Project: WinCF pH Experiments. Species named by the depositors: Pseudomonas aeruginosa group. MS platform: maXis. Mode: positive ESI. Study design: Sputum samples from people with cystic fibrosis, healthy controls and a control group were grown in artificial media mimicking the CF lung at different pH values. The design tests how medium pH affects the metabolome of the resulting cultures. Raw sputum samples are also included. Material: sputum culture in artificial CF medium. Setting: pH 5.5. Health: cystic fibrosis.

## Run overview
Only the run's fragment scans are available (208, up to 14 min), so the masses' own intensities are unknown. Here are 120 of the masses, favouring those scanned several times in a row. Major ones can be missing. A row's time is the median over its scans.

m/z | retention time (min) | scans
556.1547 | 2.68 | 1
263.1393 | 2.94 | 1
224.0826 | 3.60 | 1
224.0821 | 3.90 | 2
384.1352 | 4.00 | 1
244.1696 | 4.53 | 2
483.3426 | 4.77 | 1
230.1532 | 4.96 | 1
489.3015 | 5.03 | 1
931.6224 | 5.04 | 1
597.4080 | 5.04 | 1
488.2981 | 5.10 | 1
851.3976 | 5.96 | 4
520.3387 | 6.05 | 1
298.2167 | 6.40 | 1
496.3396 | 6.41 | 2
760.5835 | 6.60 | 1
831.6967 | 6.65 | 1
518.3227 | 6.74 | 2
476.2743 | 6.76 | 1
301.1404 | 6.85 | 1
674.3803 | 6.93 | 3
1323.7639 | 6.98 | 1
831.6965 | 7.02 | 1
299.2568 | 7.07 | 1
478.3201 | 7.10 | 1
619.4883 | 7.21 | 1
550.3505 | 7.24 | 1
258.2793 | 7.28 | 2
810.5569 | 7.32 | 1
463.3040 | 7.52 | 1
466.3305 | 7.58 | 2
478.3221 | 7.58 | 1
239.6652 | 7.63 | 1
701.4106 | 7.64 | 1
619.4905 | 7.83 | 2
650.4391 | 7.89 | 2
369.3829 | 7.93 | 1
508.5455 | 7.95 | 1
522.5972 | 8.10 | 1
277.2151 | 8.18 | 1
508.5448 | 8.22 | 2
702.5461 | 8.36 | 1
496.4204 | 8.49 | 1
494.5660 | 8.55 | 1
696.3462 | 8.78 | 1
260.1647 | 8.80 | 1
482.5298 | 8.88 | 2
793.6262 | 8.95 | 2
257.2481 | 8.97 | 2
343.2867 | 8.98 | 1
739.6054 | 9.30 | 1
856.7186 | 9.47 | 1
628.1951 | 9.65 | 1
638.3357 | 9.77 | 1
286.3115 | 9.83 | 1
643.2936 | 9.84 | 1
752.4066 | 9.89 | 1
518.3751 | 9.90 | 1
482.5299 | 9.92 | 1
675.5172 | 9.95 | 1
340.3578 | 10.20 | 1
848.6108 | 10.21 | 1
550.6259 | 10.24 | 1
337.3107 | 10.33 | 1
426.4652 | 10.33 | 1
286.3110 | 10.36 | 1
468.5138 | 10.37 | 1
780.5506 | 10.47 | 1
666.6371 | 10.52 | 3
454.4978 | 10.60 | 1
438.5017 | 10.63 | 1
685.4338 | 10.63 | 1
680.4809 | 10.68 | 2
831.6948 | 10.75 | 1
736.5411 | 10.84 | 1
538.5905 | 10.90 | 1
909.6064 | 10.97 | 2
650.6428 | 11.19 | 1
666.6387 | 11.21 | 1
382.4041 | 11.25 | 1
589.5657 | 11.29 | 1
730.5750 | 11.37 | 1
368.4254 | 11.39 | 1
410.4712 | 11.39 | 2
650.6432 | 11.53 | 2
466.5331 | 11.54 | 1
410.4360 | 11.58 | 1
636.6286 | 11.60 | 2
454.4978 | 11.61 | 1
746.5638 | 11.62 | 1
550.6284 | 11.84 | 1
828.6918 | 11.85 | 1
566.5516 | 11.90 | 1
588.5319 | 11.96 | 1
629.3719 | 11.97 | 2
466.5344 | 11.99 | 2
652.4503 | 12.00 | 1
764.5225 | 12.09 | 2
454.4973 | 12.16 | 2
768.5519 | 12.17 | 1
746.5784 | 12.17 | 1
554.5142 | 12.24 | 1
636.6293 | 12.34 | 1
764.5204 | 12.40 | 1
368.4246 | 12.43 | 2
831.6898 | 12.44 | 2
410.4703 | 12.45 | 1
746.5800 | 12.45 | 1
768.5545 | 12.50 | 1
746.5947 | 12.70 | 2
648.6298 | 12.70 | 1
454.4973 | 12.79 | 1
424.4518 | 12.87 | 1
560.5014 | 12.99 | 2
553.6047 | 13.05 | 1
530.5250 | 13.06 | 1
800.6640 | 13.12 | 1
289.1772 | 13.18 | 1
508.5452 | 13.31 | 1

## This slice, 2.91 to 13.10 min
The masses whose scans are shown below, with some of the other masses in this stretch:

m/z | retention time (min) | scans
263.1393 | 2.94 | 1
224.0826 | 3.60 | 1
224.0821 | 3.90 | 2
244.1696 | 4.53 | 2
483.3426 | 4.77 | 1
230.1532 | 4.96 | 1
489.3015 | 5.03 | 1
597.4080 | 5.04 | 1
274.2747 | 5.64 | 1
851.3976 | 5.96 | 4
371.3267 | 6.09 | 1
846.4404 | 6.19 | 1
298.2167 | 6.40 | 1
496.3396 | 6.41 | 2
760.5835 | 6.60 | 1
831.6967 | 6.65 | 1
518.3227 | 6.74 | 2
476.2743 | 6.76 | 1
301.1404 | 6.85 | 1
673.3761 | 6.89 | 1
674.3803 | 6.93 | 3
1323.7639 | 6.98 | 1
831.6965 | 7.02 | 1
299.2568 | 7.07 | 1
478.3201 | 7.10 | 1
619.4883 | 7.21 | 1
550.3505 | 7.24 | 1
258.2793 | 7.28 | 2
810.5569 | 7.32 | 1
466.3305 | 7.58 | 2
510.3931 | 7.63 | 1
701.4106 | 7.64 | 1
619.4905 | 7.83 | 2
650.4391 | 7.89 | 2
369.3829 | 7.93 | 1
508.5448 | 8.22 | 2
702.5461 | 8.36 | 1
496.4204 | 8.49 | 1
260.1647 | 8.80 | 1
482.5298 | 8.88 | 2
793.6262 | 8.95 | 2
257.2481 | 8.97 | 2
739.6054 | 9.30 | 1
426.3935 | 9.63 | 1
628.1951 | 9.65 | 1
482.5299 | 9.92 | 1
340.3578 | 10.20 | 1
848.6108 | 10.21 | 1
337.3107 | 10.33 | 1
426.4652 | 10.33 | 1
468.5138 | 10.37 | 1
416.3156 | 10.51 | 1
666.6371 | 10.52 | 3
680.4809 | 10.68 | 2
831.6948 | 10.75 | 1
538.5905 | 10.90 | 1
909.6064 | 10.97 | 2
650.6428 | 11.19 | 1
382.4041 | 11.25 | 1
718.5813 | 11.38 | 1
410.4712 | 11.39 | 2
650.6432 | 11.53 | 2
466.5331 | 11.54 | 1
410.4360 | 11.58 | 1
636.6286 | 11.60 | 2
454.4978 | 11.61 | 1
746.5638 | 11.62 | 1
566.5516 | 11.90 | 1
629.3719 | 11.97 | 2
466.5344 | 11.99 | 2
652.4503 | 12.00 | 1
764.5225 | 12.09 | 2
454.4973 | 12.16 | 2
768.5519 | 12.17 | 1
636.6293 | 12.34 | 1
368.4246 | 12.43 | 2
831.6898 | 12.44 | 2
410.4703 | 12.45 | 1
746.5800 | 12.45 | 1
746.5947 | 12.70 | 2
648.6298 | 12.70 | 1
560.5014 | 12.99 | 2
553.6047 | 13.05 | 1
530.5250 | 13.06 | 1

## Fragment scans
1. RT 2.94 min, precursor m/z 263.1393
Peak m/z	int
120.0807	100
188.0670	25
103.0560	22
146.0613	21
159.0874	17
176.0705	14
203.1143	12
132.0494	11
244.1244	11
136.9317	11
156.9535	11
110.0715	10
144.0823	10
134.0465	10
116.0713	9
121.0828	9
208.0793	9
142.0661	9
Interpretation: C14H19N2O3+; most likely C14H18N2O3 as [M+H]+. No structure assigned.

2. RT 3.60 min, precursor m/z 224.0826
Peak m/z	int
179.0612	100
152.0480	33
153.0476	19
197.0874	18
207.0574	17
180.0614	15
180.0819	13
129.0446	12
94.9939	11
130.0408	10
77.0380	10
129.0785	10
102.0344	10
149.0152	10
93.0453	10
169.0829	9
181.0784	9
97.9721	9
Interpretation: [M+H]+ of C13H9N3O; best candidate, uncertain: phenazine-1-carboxamide, NC(=O)c1cccc2nc3ccccc3nc12. Class: Diazanaphthalenes.
Possible structures for C13H9N3O [M+H]+ (probability): phenazine-1-carboxamide, NC(=O)c1cccc2nc3ccccc3nc12 0.60 | something else 0.40
Peak assignments: 179.0612: C12H7N2+ (CH3NO lost) | 130.0408: C7H4N3+ (C6H6O lost) | 129.0446: C8H5N2+ (C5H5NO lost) | 102.0344: C7H4N+ | 93.0453: C5H5N2+ | 77.0380: C6H5+

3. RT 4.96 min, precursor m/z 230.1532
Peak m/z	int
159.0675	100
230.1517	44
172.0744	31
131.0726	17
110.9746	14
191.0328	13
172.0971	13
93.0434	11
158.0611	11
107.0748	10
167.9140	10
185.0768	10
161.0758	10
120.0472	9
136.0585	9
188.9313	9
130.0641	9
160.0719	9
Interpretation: C15H20NO+; most likely C15H19NO as [M+H]+. No structure assigned. Class: Quinolines and derivatives.
Possible structures for C15H19NO [M+H]+ (probability): 2-hexyl-1H-quinolin-4-one, CCCCCCc1cc(=O)c2ccccc2[nH]1 (in silico) 0.11 | 2-(2,3-dimethylbutyl)quinoline-4-one, CC(C)C(C)Cc1cc(=O)c2ccccc2[nH]1 0.07 | something else 0.82
Peak assignments: 230.1517: precursor | 172.0744: C11H10NO+ (C4H10 lost) | 159.0675: C10H9NO+• | 131.0726: C9H9N+• | 130.0641: C9H8N+

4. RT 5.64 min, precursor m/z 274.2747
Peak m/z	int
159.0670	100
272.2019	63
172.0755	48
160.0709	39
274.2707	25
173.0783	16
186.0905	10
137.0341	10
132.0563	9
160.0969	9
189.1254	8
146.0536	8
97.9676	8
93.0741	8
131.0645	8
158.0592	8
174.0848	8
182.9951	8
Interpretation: Tentative composition C16H36NO2+. Much of the strong signal is not assigned to this ion.

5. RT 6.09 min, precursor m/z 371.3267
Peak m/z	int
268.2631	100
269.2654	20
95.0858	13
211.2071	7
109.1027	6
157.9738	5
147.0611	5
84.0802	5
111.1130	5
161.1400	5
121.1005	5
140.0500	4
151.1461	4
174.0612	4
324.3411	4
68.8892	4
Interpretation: The ion is C21H43N2O3+.
Peak assignments: 268.2631: C17H34NO+ | 121.1005: C9H13+ | 95.0858: C7H11+ | 84.0802: C5H10N+

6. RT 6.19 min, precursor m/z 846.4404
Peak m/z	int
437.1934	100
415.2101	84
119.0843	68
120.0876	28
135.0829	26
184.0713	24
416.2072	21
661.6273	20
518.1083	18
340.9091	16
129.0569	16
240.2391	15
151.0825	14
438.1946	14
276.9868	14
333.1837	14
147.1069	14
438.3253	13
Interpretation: Tentative composition C48H64NO12+. This ion alone may not settle the call.

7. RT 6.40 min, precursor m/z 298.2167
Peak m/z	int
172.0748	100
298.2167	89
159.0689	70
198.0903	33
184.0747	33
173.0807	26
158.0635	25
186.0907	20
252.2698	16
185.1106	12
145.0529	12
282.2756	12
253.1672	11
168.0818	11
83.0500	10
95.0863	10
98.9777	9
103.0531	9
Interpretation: Low-mass fragments fit 95.0863 C7H11+, 83.0500 C5H7O+.

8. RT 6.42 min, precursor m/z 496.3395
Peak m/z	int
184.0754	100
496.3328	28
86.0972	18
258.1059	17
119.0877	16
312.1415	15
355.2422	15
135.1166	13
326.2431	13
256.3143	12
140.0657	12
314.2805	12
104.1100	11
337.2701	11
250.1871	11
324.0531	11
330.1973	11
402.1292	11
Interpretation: The ion is C24H51NO7P+.

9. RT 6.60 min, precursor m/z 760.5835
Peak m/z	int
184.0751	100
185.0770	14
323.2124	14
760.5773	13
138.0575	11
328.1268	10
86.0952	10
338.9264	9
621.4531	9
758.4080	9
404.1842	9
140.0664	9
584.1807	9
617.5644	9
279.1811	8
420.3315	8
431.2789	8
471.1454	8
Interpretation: C42H83NO8P+; most likely C42H82NO8P as [M+H]+. No structure assigned. Class: Glycerophospholipids.
Peak assignments: 760.5773: precursor | 617.5644: C37H78O4P+ | 184.0751: C12H10NO+

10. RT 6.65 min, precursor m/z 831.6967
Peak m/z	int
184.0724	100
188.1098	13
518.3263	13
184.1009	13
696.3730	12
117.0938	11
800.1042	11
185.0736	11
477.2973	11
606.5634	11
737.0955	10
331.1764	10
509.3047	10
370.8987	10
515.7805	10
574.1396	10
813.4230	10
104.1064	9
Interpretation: Likely the lipid SM 42:0;O4 (C47H97N2O8P, [M+H-H2O]+).
Peak assignments: 477.2973: C24H46O7P+ | 184.0724: C5H15NO4P+ | 104.1064: C5H14NO+

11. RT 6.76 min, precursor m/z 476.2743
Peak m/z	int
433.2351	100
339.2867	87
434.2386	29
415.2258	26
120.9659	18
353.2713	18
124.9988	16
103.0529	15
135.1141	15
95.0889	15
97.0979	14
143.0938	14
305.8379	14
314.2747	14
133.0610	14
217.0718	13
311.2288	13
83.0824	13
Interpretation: The ion is C21H44NNaO7P+. A better scan would help confirm this.

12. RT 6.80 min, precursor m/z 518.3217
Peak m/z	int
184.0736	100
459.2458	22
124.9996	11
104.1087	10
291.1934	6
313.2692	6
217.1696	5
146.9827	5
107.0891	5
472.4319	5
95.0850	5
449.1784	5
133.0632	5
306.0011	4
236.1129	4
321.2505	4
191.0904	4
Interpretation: Tentative composition C24H50NNaO7P+. Class: Glycerophospholipids.
Peak assignments: 459.2458: C21H41NaO7P+ (C3H9N lost) | 95.0850: C7H11+

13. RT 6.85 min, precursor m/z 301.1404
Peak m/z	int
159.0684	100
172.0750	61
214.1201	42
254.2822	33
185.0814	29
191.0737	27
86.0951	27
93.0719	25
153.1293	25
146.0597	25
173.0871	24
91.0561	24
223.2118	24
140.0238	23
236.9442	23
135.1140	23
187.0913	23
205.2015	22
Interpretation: Tentative composition C14H17N6O2+.

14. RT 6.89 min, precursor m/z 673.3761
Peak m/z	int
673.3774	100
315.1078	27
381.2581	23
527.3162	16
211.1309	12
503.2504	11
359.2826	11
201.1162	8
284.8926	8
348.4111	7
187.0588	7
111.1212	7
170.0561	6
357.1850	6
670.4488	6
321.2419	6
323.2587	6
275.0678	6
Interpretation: Tentative composition C32H58NaO13+.
Possible structures for C32H58O13 [M+Na]+ (probability): Rha-Rha-C10-C10, CCCCCCCC(CC(=O)O)OC(=O)CC(CCCCCCC)OC1OC(C)C(O)C(O)C1OC1OC(C)C(O)C(O)C1O 0.38 | CCCCCC(C)C(CC(=O)O)OC(=O)CC(OC1OC(C)C(O)C(O)C1OC1OC(C)C(O)C(O)C1O)C(C)CCCCC 0.08 | CCCCCCCC(CC(=O)O)OC(=O)CC(CCCCCCC)OC1(OC2OC(C)C(O)C(O)C2O)COC(C)C(O)C1O 0.07 | CCCCCCCC(CC(=O)O)OC(=O)CC(CCCCCCC)OC1OC(C)C(O)C(OC2OC(C)C(O)C(O)C2O)C1O 0.07 | something else 0.40
Peak assignments: 673.3774: precursor | 527.3162: C26H48NaO9+ | 503.2504: C24H39O11+ | 381.2581: C20H38NaO5+ | 357.1850: C25H25O2+ | 323.2587: C20H35O3+ | 321.2419: C20H33O3+ | 315.1078: C14H19O8+ | 211.1309: C10H20NaO3+ | 187.0588: C8H11O5+ | 170.0561: C8H10O4+•

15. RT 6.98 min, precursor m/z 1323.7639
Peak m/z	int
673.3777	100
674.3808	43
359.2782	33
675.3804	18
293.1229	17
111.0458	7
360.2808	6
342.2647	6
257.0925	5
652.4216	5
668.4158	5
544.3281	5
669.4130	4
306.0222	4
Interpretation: The ion is C64H116NaO26+. This ion alone may not settle the call. Much of the strong signal is not assigned to this ion.

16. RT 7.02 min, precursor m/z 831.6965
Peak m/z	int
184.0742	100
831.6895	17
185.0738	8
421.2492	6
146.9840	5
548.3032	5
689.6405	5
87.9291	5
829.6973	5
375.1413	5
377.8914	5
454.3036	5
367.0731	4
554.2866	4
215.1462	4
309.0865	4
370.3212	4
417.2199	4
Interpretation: Likely the lipid SM 42:1;O3 (C47H95N2O7P, [M+H]+).
Peak assignments: 831.6895: precursor | 146.9840: C4H4O4P+

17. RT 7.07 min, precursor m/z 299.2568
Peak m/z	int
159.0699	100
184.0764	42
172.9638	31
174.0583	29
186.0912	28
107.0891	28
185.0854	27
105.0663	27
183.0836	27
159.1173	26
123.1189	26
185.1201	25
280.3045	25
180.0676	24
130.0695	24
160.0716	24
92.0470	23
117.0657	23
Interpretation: No annotation.

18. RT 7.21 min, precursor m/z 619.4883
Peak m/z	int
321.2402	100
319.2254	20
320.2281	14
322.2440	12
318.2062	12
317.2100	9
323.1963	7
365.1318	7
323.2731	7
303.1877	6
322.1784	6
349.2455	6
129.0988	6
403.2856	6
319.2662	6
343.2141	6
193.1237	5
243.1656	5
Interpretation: Tentative composition C36H68NaO6+. A better scan would help confirm this.
Peak assignments: 323.2731: C24H35+

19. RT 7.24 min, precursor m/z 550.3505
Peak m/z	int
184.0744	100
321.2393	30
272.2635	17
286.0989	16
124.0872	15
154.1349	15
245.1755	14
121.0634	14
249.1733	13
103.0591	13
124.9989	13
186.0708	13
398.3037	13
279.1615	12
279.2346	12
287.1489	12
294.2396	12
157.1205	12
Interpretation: Tentative composition C27H53NO8P+. Class: Glycerophospholipids.
Peak assignments: 279.1615: C19H21NO+• | 249.1733: C15H23NO2+• | 245.1755: C13H25O4+ | 124.9989: C2H6O4P+

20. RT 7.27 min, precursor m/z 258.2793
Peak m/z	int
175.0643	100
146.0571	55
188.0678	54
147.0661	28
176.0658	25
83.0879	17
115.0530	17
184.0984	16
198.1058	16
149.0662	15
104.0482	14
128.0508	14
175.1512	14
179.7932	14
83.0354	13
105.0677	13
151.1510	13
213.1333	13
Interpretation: Tentative composition C16H36NO+. Much of the strong signal is not assigned to this ion.

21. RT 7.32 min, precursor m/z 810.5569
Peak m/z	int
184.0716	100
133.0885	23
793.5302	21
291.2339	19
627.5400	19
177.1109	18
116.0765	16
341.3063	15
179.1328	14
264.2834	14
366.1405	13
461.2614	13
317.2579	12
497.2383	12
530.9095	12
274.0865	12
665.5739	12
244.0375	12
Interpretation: Losses from the precursor: NH3 to 793.5302.

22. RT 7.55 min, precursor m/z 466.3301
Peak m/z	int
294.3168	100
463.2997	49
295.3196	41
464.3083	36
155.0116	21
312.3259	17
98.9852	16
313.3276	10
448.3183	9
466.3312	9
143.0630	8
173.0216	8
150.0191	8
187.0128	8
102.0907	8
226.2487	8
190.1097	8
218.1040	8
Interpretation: Tentative composition C23H49NO6P+. A better scan would help confirm this.

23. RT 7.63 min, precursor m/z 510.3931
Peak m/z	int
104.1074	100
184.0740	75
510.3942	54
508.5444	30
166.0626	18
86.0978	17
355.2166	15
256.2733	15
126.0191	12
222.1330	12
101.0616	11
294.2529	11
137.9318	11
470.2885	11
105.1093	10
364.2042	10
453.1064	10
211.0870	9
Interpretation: Tentatively the lipid LPC O-18:0 (C26H56NO6P, [M+H]+).
Peak assignments: 510.3942: precursor | 184.0740: C5H15NO4P+ | 166.0626: C5H13NO3P+ | 126.0191: C5H4NO3+ | 104.1074: C5H14NO+

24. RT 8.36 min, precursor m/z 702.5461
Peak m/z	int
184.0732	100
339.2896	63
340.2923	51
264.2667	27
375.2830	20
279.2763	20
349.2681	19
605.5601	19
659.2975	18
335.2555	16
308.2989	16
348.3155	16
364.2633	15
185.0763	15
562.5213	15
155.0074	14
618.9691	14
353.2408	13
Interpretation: Tentative composition C39H77NO7P+. Class: Glycerophospholipids.
Peak assignments: 562.5213: C36H68NO3+ | 364.2633: C25H34NO+ | 339.2896: C21H39O3+ | 335.2555: C21H35O3+ | 264.2667: C18H34N+ | 184.0732: C5H15NO4P+

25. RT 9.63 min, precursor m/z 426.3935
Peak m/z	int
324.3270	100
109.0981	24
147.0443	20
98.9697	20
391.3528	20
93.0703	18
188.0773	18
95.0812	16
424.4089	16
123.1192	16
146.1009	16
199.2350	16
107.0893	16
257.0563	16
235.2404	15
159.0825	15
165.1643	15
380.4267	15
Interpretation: Tentative composition C26H52NO3+. Much of the strong signal is not assigned to this ion.

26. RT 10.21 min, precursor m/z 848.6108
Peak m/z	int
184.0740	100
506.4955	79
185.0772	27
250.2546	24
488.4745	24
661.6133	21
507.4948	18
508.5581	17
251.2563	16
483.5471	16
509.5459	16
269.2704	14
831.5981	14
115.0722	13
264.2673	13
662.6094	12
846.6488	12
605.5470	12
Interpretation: Unknown.

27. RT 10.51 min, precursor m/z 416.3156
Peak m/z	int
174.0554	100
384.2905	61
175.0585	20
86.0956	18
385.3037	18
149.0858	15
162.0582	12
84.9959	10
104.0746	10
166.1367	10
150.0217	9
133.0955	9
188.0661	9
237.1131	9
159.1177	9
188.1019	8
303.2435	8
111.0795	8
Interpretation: Tentative composition C26H42NO3+.
Peak assignments: 384.2905: C25H38NO2+ (CH4O lost) | 174.0554: C10H8NO2+ | 159.1177: C12H15+ | 111.0795: C7H11O+ | 86.0956: C5H12N+

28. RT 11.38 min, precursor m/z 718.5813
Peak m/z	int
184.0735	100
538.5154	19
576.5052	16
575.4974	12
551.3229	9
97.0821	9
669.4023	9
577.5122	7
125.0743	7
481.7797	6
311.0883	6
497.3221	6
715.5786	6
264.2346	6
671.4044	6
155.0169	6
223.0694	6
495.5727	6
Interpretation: Losses from the precursor: C6H12O6 to 538.5154.

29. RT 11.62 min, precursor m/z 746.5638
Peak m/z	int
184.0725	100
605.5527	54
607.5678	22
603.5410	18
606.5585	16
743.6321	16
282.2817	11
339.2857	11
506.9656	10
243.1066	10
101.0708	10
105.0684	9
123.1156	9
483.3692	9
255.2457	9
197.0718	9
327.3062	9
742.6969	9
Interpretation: C41H81NO8P+; most likely C41H80NO8P as [M+H]+. No structure assigned. Class: Glycerophospholipids. A better scan would help confirm this.
Peak assignments: 607.5678: C39H75O4+ | 605.5527: C39H73O4+ | 327.3062: C24H39+ | 184.0725: C5H15NO4P+ | 123.1156: C9H15+

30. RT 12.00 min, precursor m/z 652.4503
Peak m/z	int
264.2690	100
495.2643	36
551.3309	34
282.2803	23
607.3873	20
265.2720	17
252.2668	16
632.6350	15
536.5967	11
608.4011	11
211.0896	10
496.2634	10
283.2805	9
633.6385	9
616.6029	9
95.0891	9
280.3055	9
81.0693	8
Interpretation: Low-mass fragments fit 81.0693 C6H9+.

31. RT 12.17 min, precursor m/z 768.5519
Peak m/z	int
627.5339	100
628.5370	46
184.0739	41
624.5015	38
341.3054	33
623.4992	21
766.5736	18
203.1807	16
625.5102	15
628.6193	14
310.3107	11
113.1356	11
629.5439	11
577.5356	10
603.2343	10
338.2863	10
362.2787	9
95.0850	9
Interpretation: The ion is C43H79NO8P+. Class: Glycerophospholipids.
Peak assignments: 627.5339: C41H71O4+ | 577.5356: C41H69O+ | 341.3054: C21H41O3+ | 310.3107: C20H40NO+ | 184.0739: C5H15NO4P+ | 95.0850: C7H11+

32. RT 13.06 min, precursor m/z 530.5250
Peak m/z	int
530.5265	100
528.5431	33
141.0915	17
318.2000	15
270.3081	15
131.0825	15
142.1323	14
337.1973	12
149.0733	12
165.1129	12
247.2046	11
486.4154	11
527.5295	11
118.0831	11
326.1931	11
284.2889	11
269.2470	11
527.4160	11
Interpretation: Tentative composition C34H69NNaO+. This ion alone may not settle the call. Much of the strong signal is not assigned to this ion.

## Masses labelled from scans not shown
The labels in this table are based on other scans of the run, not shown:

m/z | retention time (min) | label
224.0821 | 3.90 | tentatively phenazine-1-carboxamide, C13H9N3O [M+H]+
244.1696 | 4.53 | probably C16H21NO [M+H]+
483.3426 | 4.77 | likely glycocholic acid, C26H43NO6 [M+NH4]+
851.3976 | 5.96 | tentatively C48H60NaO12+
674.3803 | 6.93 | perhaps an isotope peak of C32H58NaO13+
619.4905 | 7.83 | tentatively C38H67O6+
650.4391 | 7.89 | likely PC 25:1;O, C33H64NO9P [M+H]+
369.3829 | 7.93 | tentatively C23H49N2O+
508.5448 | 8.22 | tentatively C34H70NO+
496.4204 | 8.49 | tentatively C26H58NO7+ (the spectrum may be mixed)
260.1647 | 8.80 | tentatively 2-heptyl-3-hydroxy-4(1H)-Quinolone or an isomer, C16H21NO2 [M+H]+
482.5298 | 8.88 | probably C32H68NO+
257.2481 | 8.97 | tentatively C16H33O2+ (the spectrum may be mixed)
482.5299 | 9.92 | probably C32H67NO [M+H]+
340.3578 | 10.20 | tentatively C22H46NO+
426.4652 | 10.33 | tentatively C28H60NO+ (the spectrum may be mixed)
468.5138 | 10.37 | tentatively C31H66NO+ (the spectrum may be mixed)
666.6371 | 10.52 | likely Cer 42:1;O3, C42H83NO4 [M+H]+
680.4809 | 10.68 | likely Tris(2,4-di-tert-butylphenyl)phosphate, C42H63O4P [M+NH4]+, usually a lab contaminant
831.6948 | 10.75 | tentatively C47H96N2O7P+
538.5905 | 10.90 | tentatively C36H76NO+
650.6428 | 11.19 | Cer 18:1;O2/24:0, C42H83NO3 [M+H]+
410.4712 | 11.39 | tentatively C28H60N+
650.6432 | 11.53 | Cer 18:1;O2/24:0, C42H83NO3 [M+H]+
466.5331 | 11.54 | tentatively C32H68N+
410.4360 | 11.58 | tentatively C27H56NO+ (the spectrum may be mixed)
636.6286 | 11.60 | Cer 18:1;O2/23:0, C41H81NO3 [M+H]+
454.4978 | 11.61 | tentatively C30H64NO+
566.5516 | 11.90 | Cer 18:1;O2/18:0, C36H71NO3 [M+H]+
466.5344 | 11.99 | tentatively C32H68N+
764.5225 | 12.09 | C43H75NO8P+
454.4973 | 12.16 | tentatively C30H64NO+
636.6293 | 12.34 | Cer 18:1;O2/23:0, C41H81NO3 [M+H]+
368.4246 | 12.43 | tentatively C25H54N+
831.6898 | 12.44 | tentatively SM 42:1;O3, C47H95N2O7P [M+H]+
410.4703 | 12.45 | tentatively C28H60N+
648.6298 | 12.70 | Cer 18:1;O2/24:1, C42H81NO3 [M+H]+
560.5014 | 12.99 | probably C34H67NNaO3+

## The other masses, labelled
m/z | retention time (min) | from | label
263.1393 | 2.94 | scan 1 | probably C14H18N2O3 [M+H]+
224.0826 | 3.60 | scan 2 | tentatively phenazine-1-carboxamide, C13H9N3O [M+H]+
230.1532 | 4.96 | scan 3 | probably C15H19NO [M+H]+
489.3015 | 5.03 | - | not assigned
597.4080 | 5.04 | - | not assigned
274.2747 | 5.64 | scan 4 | tentatively C16H36NO2+ (the spectrum may be mixed)
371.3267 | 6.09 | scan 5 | C21H43N2O3+
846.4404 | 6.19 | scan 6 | tentatively C48H64NO12+
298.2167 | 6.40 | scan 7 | not assigned
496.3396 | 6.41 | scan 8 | probably C24H51NO7P+
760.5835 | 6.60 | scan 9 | probably C42H82NO8P [M+H]+
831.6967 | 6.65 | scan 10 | likely SM 42:0;O4, C47H97N2O8P [M+H-H2O]+
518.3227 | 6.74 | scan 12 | tentatively C24H50NNaO7P+
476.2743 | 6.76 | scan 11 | probably C21H44NNaO7P+
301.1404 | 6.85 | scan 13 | tentatively C14H17N6O2+
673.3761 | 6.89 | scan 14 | tentatively C32H58NaO13+
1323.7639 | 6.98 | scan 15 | probably C64H116NaO26+ (the spectrum may be mixed)
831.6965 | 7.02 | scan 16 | likely SM 42:1;O3, C47H95N2O7P [M+H]+
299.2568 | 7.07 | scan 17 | not assigned
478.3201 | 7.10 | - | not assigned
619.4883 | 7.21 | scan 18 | tentatively C36H68NaO6+
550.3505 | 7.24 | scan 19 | tentatively C27H53NO8P+
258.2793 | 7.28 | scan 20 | tentatively C16H36NO+ (the spectrum may be mixed)
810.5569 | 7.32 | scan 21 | not assigned
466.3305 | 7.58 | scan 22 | tentatively C23H49NO6P+
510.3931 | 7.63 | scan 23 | tentatively LPC O-18:0, C26H56NO6P [M+H]+
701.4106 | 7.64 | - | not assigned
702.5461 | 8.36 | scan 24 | tentatively C39H77NO7P+
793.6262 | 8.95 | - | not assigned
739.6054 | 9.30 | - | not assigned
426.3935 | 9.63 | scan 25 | tentatively C26H52NO3+ (the spectrum may be mixed)
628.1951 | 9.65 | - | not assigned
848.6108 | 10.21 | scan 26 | not assigned
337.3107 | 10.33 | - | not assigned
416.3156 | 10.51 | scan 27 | tentatively C26H42NO3+
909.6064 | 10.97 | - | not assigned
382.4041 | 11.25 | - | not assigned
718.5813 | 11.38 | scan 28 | not assigned
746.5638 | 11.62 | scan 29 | probably C41H80NO8P [M+H]+
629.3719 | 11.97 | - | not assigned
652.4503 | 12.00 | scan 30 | not assigned
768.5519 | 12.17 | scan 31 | C43H79NO8P+
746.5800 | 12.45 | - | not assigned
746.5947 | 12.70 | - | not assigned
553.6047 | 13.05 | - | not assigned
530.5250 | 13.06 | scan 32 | tentatively C34H69NNaO+ (the spectrum may be mixed)